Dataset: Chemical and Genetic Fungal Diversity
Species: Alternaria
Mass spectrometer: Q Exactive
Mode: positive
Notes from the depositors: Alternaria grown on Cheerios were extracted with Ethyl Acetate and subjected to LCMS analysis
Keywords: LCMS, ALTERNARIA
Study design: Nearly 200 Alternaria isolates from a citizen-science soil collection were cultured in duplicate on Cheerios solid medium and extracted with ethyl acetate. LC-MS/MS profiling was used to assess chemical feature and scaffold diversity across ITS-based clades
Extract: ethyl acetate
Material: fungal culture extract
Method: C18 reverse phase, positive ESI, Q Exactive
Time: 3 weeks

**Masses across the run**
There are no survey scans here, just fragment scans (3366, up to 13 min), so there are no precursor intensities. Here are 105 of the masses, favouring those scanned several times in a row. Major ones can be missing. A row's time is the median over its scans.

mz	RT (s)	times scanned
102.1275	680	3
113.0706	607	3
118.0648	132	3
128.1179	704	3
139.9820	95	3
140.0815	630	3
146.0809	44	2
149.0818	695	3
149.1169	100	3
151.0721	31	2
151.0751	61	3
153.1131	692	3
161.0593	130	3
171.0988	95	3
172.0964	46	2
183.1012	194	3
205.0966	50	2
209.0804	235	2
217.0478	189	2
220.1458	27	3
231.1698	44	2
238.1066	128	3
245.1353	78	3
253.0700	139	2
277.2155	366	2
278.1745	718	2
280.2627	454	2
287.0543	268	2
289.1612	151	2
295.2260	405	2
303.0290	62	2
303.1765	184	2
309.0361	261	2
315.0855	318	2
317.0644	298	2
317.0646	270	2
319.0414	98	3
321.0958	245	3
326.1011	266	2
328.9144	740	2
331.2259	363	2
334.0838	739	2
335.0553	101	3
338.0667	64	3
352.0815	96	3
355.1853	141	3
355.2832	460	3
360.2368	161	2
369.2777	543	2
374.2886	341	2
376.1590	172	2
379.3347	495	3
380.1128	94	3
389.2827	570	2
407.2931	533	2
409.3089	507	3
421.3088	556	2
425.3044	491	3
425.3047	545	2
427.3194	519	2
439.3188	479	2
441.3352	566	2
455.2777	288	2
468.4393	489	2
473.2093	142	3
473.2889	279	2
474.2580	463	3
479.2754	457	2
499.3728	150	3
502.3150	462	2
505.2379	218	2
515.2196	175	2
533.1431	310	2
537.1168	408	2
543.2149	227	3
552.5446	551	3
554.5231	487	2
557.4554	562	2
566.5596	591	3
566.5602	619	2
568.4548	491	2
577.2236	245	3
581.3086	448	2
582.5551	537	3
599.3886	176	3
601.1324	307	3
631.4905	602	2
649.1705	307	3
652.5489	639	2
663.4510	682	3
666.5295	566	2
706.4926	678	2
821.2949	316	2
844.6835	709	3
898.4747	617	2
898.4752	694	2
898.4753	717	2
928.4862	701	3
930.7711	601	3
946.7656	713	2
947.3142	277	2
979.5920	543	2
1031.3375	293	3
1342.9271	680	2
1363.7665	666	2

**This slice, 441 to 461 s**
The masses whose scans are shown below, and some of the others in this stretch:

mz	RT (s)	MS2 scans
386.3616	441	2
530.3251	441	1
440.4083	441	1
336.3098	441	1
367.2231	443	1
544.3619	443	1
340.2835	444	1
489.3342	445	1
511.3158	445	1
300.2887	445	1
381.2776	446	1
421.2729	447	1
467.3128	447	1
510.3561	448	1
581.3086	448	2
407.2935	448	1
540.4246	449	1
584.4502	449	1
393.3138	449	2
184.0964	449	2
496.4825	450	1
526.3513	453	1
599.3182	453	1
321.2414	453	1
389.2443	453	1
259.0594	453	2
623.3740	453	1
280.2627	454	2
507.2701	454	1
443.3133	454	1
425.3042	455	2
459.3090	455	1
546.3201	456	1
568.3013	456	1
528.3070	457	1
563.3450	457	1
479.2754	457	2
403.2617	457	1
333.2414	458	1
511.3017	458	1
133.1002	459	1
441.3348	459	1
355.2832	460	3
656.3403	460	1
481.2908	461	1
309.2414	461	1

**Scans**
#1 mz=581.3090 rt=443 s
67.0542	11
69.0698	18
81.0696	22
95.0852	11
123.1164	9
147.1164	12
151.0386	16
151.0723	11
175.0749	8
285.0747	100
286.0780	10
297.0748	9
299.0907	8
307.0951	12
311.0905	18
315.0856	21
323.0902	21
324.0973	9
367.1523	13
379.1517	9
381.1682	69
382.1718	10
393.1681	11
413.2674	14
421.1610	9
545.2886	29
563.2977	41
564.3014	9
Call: The ion is C34H45O8+. Estimated probability 0.93.
Fragment ions: 563.2977 C34H43O7+; 545.2886 C34H41O6+; 413.2674 C26H37O4+; 393.1681 C24H25O5+; 381.1682 C23H25O5+; 367.1523 C22H23O5+; 323.0902 C19H15O5+; 315.0856 C17H15O6+; 311.0905 C18H15O5+; 307.0951 C19H15O4+; 299.0907 C17H15O5+; 297.0748 C17H13O5+; 285.0747 C16H13O5+; 175.0749 C11H11O2+; 151.0386 C8H7O3+; 147.1164 C11H15+; 123.1164 C9H15+; 95.0852 C7H11+; 81.0696 C6H9+; 69.0698 C5H9+; 67.0542 C5H7+

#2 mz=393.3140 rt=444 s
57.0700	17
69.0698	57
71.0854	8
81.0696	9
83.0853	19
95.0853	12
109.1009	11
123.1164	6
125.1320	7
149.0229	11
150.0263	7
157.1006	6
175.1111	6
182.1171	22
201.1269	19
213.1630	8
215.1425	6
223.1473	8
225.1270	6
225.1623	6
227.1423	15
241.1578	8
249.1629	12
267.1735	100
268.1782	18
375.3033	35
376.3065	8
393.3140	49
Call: The ion is C28H41O+. Estimated probability 0.96. Class: Steroids and steroid derivatives.
Fragment ions: 393.3140 precursor; 375.3033 C28H39+; 267.1735 C19H23O+; 249.1629 C19H21+; 241.1578 C17H21O+; 227.1423 C16H19O+; 225.1623 C17H21+; 225.1270 C16H17O+; 223.1473 C17H19+; 215.1425 C15H19O+; 213.1630 C16H21+; 201.1269 C14H17O+; 175.1111 C12H15O+; 157.1006 C12H13+; 125.1320 C9H17+; 123.1164 C9H15+; 109.1009 C8H13+; 95.0853 C7H11+; 83.0853 C6H11+; 81.0696 C6H9+; 71.0854 C5H11+; 69.0698 C5H9+; 57.0700 C4H9+

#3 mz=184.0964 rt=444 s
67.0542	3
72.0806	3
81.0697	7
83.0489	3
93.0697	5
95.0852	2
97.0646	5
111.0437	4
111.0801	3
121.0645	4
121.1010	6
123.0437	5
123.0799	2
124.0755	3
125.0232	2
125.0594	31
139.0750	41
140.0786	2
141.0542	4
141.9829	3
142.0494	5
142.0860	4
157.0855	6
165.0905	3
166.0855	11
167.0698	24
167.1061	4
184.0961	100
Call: C9H14NO3+; most likely C9H13NO3 as [M+H]+. No structure assigned. Estimated probability 0.93.
Ranked candidates for C9H13NO3 [M+H]+: 3-Aipta, CC(=O)C1=C(O)C(C(C)C)NC1=O, p=20%; not listed, p=80%
Fragment ions: 184.0961 precursor; 167.0698 C9H11O3+; 166.0855 C9H12NO2+; 157.0855 C8H13O3+; 142.0860 C7H12NO2+; 142.0494 C6H8NO3+; 141.0542 C7H9O3+; 139.0750 C8H11O2+; 125.0594 C7H9O2+; 125.0232 C6H5O3+; 124.0755 C7H10NO+; 123.0799 C8H11O+; 123.0437 C7H7O2+; 121.0645 C8H9O+; 111.0801 C7H11O+; 111.0437 C6H7O2+; 97.0646 C6H9O+; 95.0852 C7H11+; 93.0697 C7H9+; 83.0489 C5H7O+; 81.0697 C6H9+; 72.0806 C4H10N+; 67.0542 C5H7+

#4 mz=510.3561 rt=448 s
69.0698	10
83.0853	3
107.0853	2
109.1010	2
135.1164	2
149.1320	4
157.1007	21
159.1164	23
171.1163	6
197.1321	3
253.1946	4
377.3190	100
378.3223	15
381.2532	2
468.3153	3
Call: Tentative composition C32H48NO4+. Estimated probability 0.88.
Fragment ions: 377.3190 C28H41+; 171.1163 C13H15+; 159.1164 C12H15+; 157.1007 C12H13+; 69.0698 C5H9+

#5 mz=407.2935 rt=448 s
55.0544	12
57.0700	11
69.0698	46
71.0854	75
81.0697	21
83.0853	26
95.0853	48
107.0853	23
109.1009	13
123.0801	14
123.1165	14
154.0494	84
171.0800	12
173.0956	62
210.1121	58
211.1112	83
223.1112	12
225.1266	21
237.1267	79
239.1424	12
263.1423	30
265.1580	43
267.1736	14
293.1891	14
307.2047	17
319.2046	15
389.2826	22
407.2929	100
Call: Tentative composition C28H39O2+. Another ion of the same compound would help confirm this. Estimated probability 0.77.
Fragment ions: 407.2929 precursor; 389.2826 C28H37O+; 319.2046 C23H27O+; 307.2047 C22H27O+; 293.1891 C21H25O+; 267.1736 C19H23O+; 265.1580 C19H21O+; 263.1423 C19H19O+; 239.1424 C17H19O+; 237.1267 C17H17O+; 225.1266 C16H17O+; 223.1112 C16H15O+; 211.1112 C15H15O+; 173.0956 C12H13O+; 171.0800 C12H11O+; 123.1165 C9H15+; 123.0801 C8H11O+; 109.1009 C8H13+; 107.0853 C8H11+; 95.0853 C7H11+; 83.0853 C6H11+; 81.0697 C6H9+; 71.0854 C5H11+; 69.0698 C5H9+; 57.0700 C4H9+; 55.0544 C4H7+

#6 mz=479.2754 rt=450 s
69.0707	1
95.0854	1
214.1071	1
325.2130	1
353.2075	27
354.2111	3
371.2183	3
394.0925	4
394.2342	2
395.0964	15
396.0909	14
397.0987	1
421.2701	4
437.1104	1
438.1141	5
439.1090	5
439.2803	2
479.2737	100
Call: The ion is C28H40NaO5+. A better scan would help confirm this.

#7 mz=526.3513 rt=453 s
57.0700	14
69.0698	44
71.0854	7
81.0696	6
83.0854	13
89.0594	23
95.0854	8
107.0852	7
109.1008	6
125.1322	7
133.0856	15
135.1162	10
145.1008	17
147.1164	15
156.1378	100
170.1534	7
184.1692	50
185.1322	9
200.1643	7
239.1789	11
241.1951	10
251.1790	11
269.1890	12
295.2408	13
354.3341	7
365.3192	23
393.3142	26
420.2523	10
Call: Tentative composition C32H48NO5+. Another ion of the same compound would help confirm this. Estimated probability 0.59.
Fragment ions: 393.3142 C28H41O+; 365.3192 C27H41+; 295.2408 C22H31+; 269.1890 C19H25O+; 251.1790 C19H23+; 241.1951 C18H25+; 239.1789 C18H23+; 200.1643 C11H22NO2+; 185.1322 C14H17+; 184.1692 C11H22NO+; 170.1534 C10H20NO+; 156.1378 C9H18NO+; 147.1164 C11H15+; 145.1008 C11H13+; 135.1162 C10H15+; 125.1322 C9H17+; 109.1008 C8H13+; 107.0852 C8H11+; 95.0854 C7H11+; 83.0854 C6H11+; 81.0696 C6H9+; 71.0854 C5H11+; 69.0698 C5H9+; 57.0700 C4H9+

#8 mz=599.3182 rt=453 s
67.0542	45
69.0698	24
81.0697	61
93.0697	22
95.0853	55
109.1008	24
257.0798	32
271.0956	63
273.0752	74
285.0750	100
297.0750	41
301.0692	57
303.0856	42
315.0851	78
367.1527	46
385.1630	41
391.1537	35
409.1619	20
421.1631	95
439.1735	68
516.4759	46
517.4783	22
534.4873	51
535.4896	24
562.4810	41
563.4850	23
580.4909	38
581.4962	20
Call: By mass alone: 109.1008 C8H13+, 95.0853 C7H11+, 93.0697 C7H9+, 81.0697 C6H9+, 69.0698 C5H9+, 67.0542 C5H7+.

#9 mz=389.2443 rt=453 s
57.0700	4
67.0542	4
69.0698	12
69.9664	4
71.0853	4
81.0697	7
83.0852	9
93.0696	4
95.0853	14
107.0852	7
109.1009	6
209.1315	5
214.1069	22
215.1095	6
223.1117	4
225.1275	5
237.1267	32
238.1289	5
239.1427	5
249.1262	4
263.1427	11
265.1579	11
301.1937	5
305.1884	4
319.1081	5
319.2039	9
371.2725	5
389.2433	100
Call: The ion is C25H34NaO2+. Another ion of the same compound would help confirm this. Estimated probability 0.94.
Fragment ions: 389.2433 precursor; 319.2039 C23H27O+; 305.1884 C22H25O+; 301.1937 C23H25+; 265.1579 C19H21O+; 263.1427 C19H19O+; 249.1262 C18H17O+; 239.1427 C17H19O+; 237.1267 C17H17O+; 225.1275 C16H17O+; 223.1117 C16H15O+; 209.1315 C16H17+; 109.1009 C8H13+; 107.0852 C8H11+; 95.0853 C7H11+; 93.0696 C7H9+; 83.0852 C6H11+; 81.0697 C6H9+; 71.0853 C5H11+; 69.0698 C5H9+; 67.0542 C5H7+; 57.0700 C4H9+

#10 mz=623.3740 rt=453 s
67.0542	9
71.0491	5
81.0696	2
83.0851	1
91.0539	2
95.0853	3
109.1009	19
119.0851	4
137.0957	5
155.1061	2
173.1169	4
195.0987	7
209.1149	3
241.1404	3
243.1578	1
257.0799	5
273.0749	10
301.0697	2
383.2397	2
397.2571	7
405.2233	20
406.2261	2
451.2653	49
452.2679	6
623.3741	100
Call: C32H56NaO10+; most likely C32H56O10 as [M+Na]+. No structure assigned. Estimated probability 0.95.
Fragment ions: 623.3741 precursor; 451.2653 C23H40NaO7+; 405.2233 C21H34NaO6+; 397.2571 C22H37O6+; 273.0749 C15H13O5+; 257.0799 C15H13O4+; 241.1404 C11H22NaO4+; 209.1149 C10H18NaO3+; 195.0987 C9H16NaO3+; 173.1169 C9H17O3+; 137.0957 C9H13O+; 119.0851 C9H11+; 109.1009 C8H13+; 95.0853 C7H11+; 71.0491 C4H7O+; 67.0542 C5H7+

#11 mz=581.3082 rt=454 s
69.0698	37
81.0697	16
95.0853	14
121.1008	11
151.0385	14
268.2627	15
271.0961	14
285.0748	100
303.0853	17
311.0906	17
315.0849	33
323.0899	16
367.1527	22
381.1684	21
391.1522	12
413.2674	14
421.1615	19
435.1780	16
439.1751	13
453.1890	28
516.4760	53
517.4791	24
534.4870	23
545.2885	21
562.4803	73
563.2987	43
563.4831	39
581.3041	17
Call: Tentative composition C34H45O8+. A better scan would help confirm this. Estimated probability 0.86.
Fragment ions: 581.3041 precursor; 563.2987 C34H43O7+; 545.2885 C34H41O6+; 453.1890 C26H29O7+; 439.1751 C25H27O7+; 435.1780 C26H27O6+; 413.2674 C26H37O4+; 391.1522 C24H23O5+; 381.1684 C23H25O5+; 367.1527 C22H23O5+; 323.0899 C19H15O5+; 315.0849 C17H15O6+; 311.0906 C18H15O5+; 303.0853 C16H15O6+; 285.0748 C16H13O5+; 271.0961 C16H15O4+; 151.0385 C8H7O3+; 121.1008 C9H13+; 95.0853 C7H11+; 81.0697 C6H9+; 69.0698 C5H9+

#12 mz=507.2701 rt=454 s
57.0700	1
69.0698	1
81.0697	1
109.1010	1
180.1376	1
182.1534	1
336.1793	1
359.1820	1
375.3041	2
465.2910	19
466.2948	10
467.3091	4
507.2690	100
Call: The ion is C29H40NaO6+. Another ion of the same compound would help confirm this.

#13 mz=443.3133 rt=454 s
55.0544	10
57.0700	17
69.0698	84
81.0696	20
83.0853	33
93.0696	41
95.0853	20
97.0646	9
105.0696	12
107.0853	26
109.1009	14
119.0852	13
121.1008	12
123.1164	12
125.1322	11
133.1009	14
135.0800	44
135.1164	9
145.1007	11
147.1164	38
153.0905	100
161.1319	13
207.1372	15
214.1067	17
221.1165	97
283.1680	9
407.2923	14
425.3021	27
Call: C28H43O4+; most likely C28H42O4 as [M+H]+. No structure assigned. Estimated probability 0.73.
Fragment ions: 407.2923 C28H39O2+; 283.1680 C19H23O2+; 221.1165 C13H17O3+; 207.1372 C13H19O2+; 161.1319 C12H17+; 153.0905 C9H13O2+; 147.1164 C11H15+; 145.1007 C11H13+; 135.1164 C10H15+; 135.0800 C9H11O+; 133.1009 C10H13+; 125.1322 C9H17+; 123.1164 C9H15+; 121.1008 C9H13+; 119.0852 C9H11+; 109.1009 C8H13+; 107.0853 C8H11+; 105.0696 C8H9+; 97.0646 C6H9O+; 95.0853 C7H11+; 93.0696 C7H9+; 83.0853 C6H11+; 81.0696 C6H9+; 69.0698 C5H9+; 57.0700 C4H9+; 55.0544 C4H7+

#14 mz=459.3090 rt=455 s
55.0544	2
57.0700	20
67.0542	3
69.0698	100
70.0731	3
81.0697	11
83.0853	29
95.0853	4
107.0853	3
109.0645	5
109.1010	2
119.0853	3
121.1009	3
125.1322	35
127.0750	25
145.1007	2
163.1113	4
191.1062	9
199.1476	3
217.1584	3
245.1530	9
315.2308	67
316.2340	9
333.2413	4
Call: [M+H]+ of C28H42O5; a weak lead is Chaxine B, CC(C)C(C)C=CC(C)C1CCC2C(=CC(=O)OC3(C)CCC(O)CC3=O)C(=O)CCC21C or something close to it. Estimated probability 0.52. Class: Prenol lipids.
Ranked candidates for C28H42O5 [M+H]+: Chaxine B, CC(C)C(C)C=CC(C)C1CCC2C(=CC(=O)OC3(C)CCC(O)CC3=O)C(=O)CCC21C, p=38%; CC(C)C(C)C=CC(C)C1CCC2C(=CC(=O)OC3CCC(C)(O)C(=O)C3)C(=O)CCC21C, p=22%; not listed, p=40%
Fragment ions: 333.2413 C21H33O3+; 315.2308 C21H31O2+; 245.1530 C16H21O2+; 191.1062 C12H15O2+; 163.1113 C11H15O+; 127.0750 C7H11O2+; 125.1322 C9H17+; 109.0645 C7H9O+; 83.0853 C6H11+; 81.0697 C6H9+; 69.0698 C5H9+; 57.0700 C4H9+

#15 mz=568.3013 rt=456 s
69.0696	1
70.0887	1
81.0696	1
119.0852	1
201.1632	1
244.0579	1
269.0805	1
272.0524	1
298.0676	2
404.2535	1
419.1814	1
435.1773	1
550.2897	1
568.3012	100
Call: C34H43NNaO5+; most likely C34H43NO5 as [M+Na]+. No structure assigned. Another ion of the same compound would help confirm this. Estimated probability 0.82.
Fragment ions: 568.3012 precursor; 550.2897 C34H41NNaO4+; 419.1814 C24H28NaO5+; 298.0676 C14H13NNaO5+; 272.0524 C12H11NNaO5+; 269.0805 C16H13O4+; 244.0579 C11H11NNaO4+; 201.1632 C15H21+; 119.0852 C9H11+; 81.0696 C6H9+; 69.0696 C5H9+

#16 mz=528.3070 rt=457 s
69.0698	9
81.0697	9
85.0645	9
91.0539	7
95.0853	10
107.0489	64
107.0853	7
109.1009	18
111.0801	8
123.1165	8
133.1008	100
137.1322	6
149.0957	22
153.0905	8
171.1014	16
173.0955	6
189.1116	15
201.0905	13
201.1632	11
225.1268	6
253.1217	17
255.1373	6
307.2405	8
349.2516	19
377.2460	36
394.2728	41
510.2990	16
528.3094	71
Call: Tentative composition C34H42NO4+. A better scan would help confirm this. Estimated probability 0.70.
Ranked candidates for C34H41NO4 [M+H]+: CC1=CC2(C)C3C(=O)C45C(=O)NC(O)(Cc6ccc(cc6)OC6C7C(C)CC(C)CC7C1C63)C4CC=C(C)C25, p=5%; Phomapyrrolidone B, CC1=CC2(C)C(=C(C)C3C4CC(C)CC(C)C4C4Oc5ccc(cc5)CC5C(O)=NC(=O)C5C(=O)C2C43)C1C, p=4%; CC1=CC2(C)C(=C(C)C3C4CC(C)CC(C)C4C4Oc5ccc(cc5)CC5(O)C=C(C(=O)C2C43)C(O)=N5)C1C, p=3%; not listed, p=88%
Fragment ions: 528.3094 precursor; 510.2990 C34H40NO3+; 394.2728 C26H36NO2+; 377.2460 C26H33O2+; 349.2516 C25H33O+; 307.2405 C23H31+; 255.1373 C17H19O2+; 253.1217 C17H17O2+; 225.1268 C16H17O+; 201.1632 C15H21+; 201.0905 C13H13O2+; 189.1116 C9H17O4+; 173.0955 C12H13O+; 171.1014 C9H15O3+; 153.0905 C9H13O2+; 149.0957 C10H13O+; 137.1322 C10H17+; 133.1008 C10H13+; 123.1165 C9H15+; 111.0801 C7H11O+; 109.1009 C8H13+; 107.0853 C8H11+; 107.0489 C7H7O+; 95.0853 C7H11+; 91.0539 C7H7+; 85.0645 C5H9O+; 81.0697 C6H9+; 69.0698 C5H9+

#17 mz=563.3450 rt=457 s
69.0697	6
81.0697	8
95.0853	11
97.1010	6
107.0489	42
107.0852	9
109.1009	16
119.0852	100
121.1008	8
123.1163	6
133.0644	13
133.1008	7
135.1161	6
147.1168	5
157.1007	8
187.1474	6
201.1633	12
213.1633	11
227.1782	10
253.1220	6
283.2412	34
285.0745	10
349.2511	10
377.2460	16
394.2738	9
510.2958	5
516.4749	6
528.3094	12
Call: Appears at about the same time as scan 15, and together they fit one molecule, C34H43NO5, as [M+Na]+ there and [M+NH4]+ here. So this ion is probably C34H47N2O5+.
Fragment ions: 528.3094 C34H42NO4+; 394.2738 C26H36NO2+; 377.2460 C26H33O2+; 349.2511 C25H33O+; 285.0745 C16H13O5+; 283.2412 C21H31+; 253.1220 C17H17O2+; 227.1782 C17H23+; 213.1633 C16H21+; 201.1633 C15H21+; 187.1474 C14H19+; 157.1007 C12H13+; 147.1168 C11H15+; 135.1161 C10H15+; 133.1008 C10H13+; 133.0644 C9H9O+; 123.1163 C9H15+; 121.1008 C9H13+; 119.0852 C9H11+; 109.1009 C8H13+; 107.0852 C8H11+; 107.0489 C7H7O+; 97.1010 C7H13+; 95.0853 C7H11+; 81.0697 C6H9+; 69.0697 C5H9+

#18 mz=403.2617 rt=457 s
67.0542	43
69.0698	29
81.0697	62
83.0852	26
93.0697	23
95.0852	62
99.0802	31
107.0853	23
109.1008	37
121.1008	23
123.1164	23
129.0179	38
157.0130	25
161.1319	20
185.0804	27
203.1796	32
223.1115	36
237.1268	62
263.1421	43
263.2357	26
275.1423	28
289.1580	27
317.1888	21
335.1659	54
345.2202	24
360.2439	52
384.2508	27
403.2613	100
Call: Tentative composition C28H35O2+. Another ion of the same compound would help confirm this. Estimated probability 0.79.
Fragment ions: 403.2613 precursor; 360.2439 C26H32O+•; 345.2202 C25H29O+; 317.1888 C23H25O+; 289.1580 C21H21O+; 275.1423 C20H19O+; 263.1421 C19H19O+; 237.1268 C17H17O+; 223.1115 C16H15O+; 203.1796 C15H23+; 161.1319 C12H17+; 123.1164 C9H15+; 121.1008 C9H13+; 109.1008 C8H13+; 107.0853 C8H11+; 99.0802 C6H11O+; 95.0852 C7H11+; 93.0697 C7H9+; 83.0852 C6H11+; 81.0697 C6H9+; 69.0698 C5H9+; 67.0542 C5H7+

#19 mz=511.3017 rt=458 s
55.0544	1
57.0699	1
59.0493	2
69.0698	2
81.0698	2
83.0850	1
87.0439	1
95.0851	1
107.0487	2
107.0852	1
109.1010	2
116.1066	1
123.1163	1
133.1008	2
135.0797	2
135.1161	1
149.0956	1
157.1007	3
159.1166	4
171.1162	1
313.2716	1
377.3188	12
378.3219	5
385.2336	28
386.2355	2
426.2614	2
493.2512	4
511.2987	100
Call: Tentative composition C29H44NaO6+. Estimated probability 0.51.
Fragment ions: 511.2987 precursor; 385.2336 C22H34NaO4+; 159.1166 C12H15+; 157.1007 C12H13+; 135.0797 C9H11O+; 133.1008 C10H13+; 109.1010 C8H13+; 107.0852 C8H11+; 107.0487 C7H7O+; 95.0851 C7H11+; 87.0439 C4H7O2+; 81.0698 C6H9+; 69.0698 C5H9+; 59.0493 C3H7O+

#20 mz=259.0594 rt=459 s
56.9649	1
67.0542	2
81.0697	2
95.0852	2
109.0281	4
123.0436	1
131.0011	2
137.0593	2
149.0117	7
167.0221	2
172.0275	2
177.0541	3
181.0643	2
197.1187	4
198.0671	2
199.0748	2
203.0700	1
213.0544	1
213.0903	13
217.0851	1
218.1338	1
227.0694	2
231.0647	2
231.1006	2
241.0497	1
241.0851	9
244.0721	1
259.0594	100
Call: The ion is C14H11O5+. A better scan would help confirm this.

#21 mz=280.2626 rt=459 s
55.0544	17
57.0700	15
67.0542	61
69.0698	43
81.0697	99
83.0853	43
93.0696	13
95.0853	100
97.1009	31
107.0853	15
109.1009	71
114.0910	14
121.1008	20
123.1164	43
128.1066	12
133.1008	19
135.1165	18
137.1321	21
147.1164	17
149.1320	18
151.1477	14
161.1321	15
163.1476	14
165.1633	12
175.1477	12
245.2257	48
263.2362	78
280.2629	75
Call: A weak lead: FA 18:2 amide, C18H33NO, [M+H]+. Estimated probability 0.66.
Fragment ions: 280.2629 precursor; 263.2362 C18H31O+; 245.2257 C18H29+; 165.1633 C12H21+; 163.1476 C12H19+; 151.1477 C11H19+; 149.1320 C11H17+; 147.1164 C11H15+; 137.1321 C10H17+; 135.1165 C10H15+; 133.1008 C10H13+; 128.1066 C7H14NO+; 123.1164 C9H15+; 121.1008 C9H13+; 114.0910 C6H12NO+; 109.1009 C8H13+; 107.0853 C8H11+; 97.1009 C7H13+; 95.0853 C7H11+; 93.0696 C7H9+; 83.0853 C6H11+; 81.0697 C6H9+; 69.0698 C5H9+; 67.0542 C5H7+; 57.0700 C4H9+; 55.0544 C4H7+

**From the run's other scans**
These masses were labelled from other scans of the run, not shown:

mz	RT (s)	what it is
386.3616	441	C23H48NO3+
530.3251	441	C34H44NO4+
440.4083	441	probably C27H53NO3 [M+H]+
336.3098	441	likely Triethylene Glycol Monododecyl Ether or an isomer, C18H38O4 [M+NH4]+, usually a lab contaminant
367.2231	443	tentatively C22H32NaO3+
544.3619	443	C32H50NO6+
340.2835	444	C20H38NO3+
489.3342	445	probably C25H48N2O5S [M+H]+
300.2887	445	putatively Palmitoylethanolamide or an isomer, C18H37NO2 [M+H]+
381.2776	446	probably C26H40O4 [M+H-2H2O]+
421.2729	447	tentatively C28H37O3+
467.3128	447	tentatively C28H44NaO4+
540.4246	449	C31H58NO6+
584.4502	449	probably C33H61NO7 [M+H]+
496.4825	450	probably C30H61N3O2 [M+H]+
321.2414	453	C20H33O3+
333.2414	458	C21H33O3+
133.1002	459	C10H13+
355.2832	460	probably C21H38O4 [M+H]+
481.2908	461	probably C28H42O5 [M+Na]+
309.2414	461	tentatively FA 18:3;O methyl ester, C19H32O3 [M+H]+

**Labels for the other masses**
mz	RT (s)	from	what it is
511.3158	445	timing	probably [M+Na]+ of the molecule that gives 489.3342 (C25H48N2O5S)
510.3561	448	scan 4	tentatively C32H48NO4+
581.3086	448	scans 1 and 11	C34H45O8+
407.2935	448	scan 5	tentatively C28H39O2+
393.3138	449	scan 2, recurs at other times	C28H41O+ (perhaps background, or a peak's tail)
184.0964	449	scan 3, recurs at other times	probably C9H13NO3 [M+H]+ (perhaps background, or a peak's tail)
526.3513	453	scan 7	tentatively C32H48NO5+
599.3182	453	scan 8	unlabelled
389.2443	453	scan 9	probably C25H34NaO2+
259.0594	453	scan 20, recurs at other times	probably C14H11O5+ (perhaps background, or a peak's tail)
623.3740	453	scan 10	probably C32H56O10 [M+Na]+
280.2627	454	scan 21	tentatively FA 18:2 amide, C18H33NO [M+H]+
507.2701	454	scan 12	probably C29H40NaO6+
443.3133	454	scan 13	probably C28H42O4 [M+H]+
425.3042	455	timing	probably [M+H-H2O]+ of the molecule that gives 443.3133 (C28H42O4)
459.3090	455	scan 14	tentatively Chaxine B or an isomer, C28H42O5 [M+H]+
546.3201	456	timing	probably [M+H]+ of the molecule that gives 563.3450 (C34H43NO5)
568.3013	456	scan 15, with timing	probably [M+Na]+ of the molecule that gives 563.3450 (C34H43NO5)
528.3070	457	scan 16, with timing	probably [M+H-H2O]+ of the molecule that gives 563.3450 (C34H43NO5)
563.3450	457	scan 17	probably C34H43NO5 [M+NH4]+
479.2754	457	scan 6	probably C28H40NaO5+
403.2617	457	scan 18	tentatively C28H35O2+
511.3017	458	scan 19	tentatively C29H44NaO6+
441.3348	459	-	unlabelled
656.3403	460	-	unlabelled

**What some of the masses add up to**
- At 445 s, 2 masses probably come from one molecule, C25H48N2O5S: 489.3342 [M+H]+ and 511.3158 [M+Na]+.
- At 454 s, 2 masses probably come from one molecule, C28H42O4: 443.3133 [M+H]+ and 425.3042 [M+H-H2O]+.
- At 457 s, 4 masses probably come from one molecule, C34H43NO5: 563.3450 [M+NH4]+, 546.3201 [M+H]+, 568.3013 [M+Na]+ and 528.3070 [M+H-H2O]+.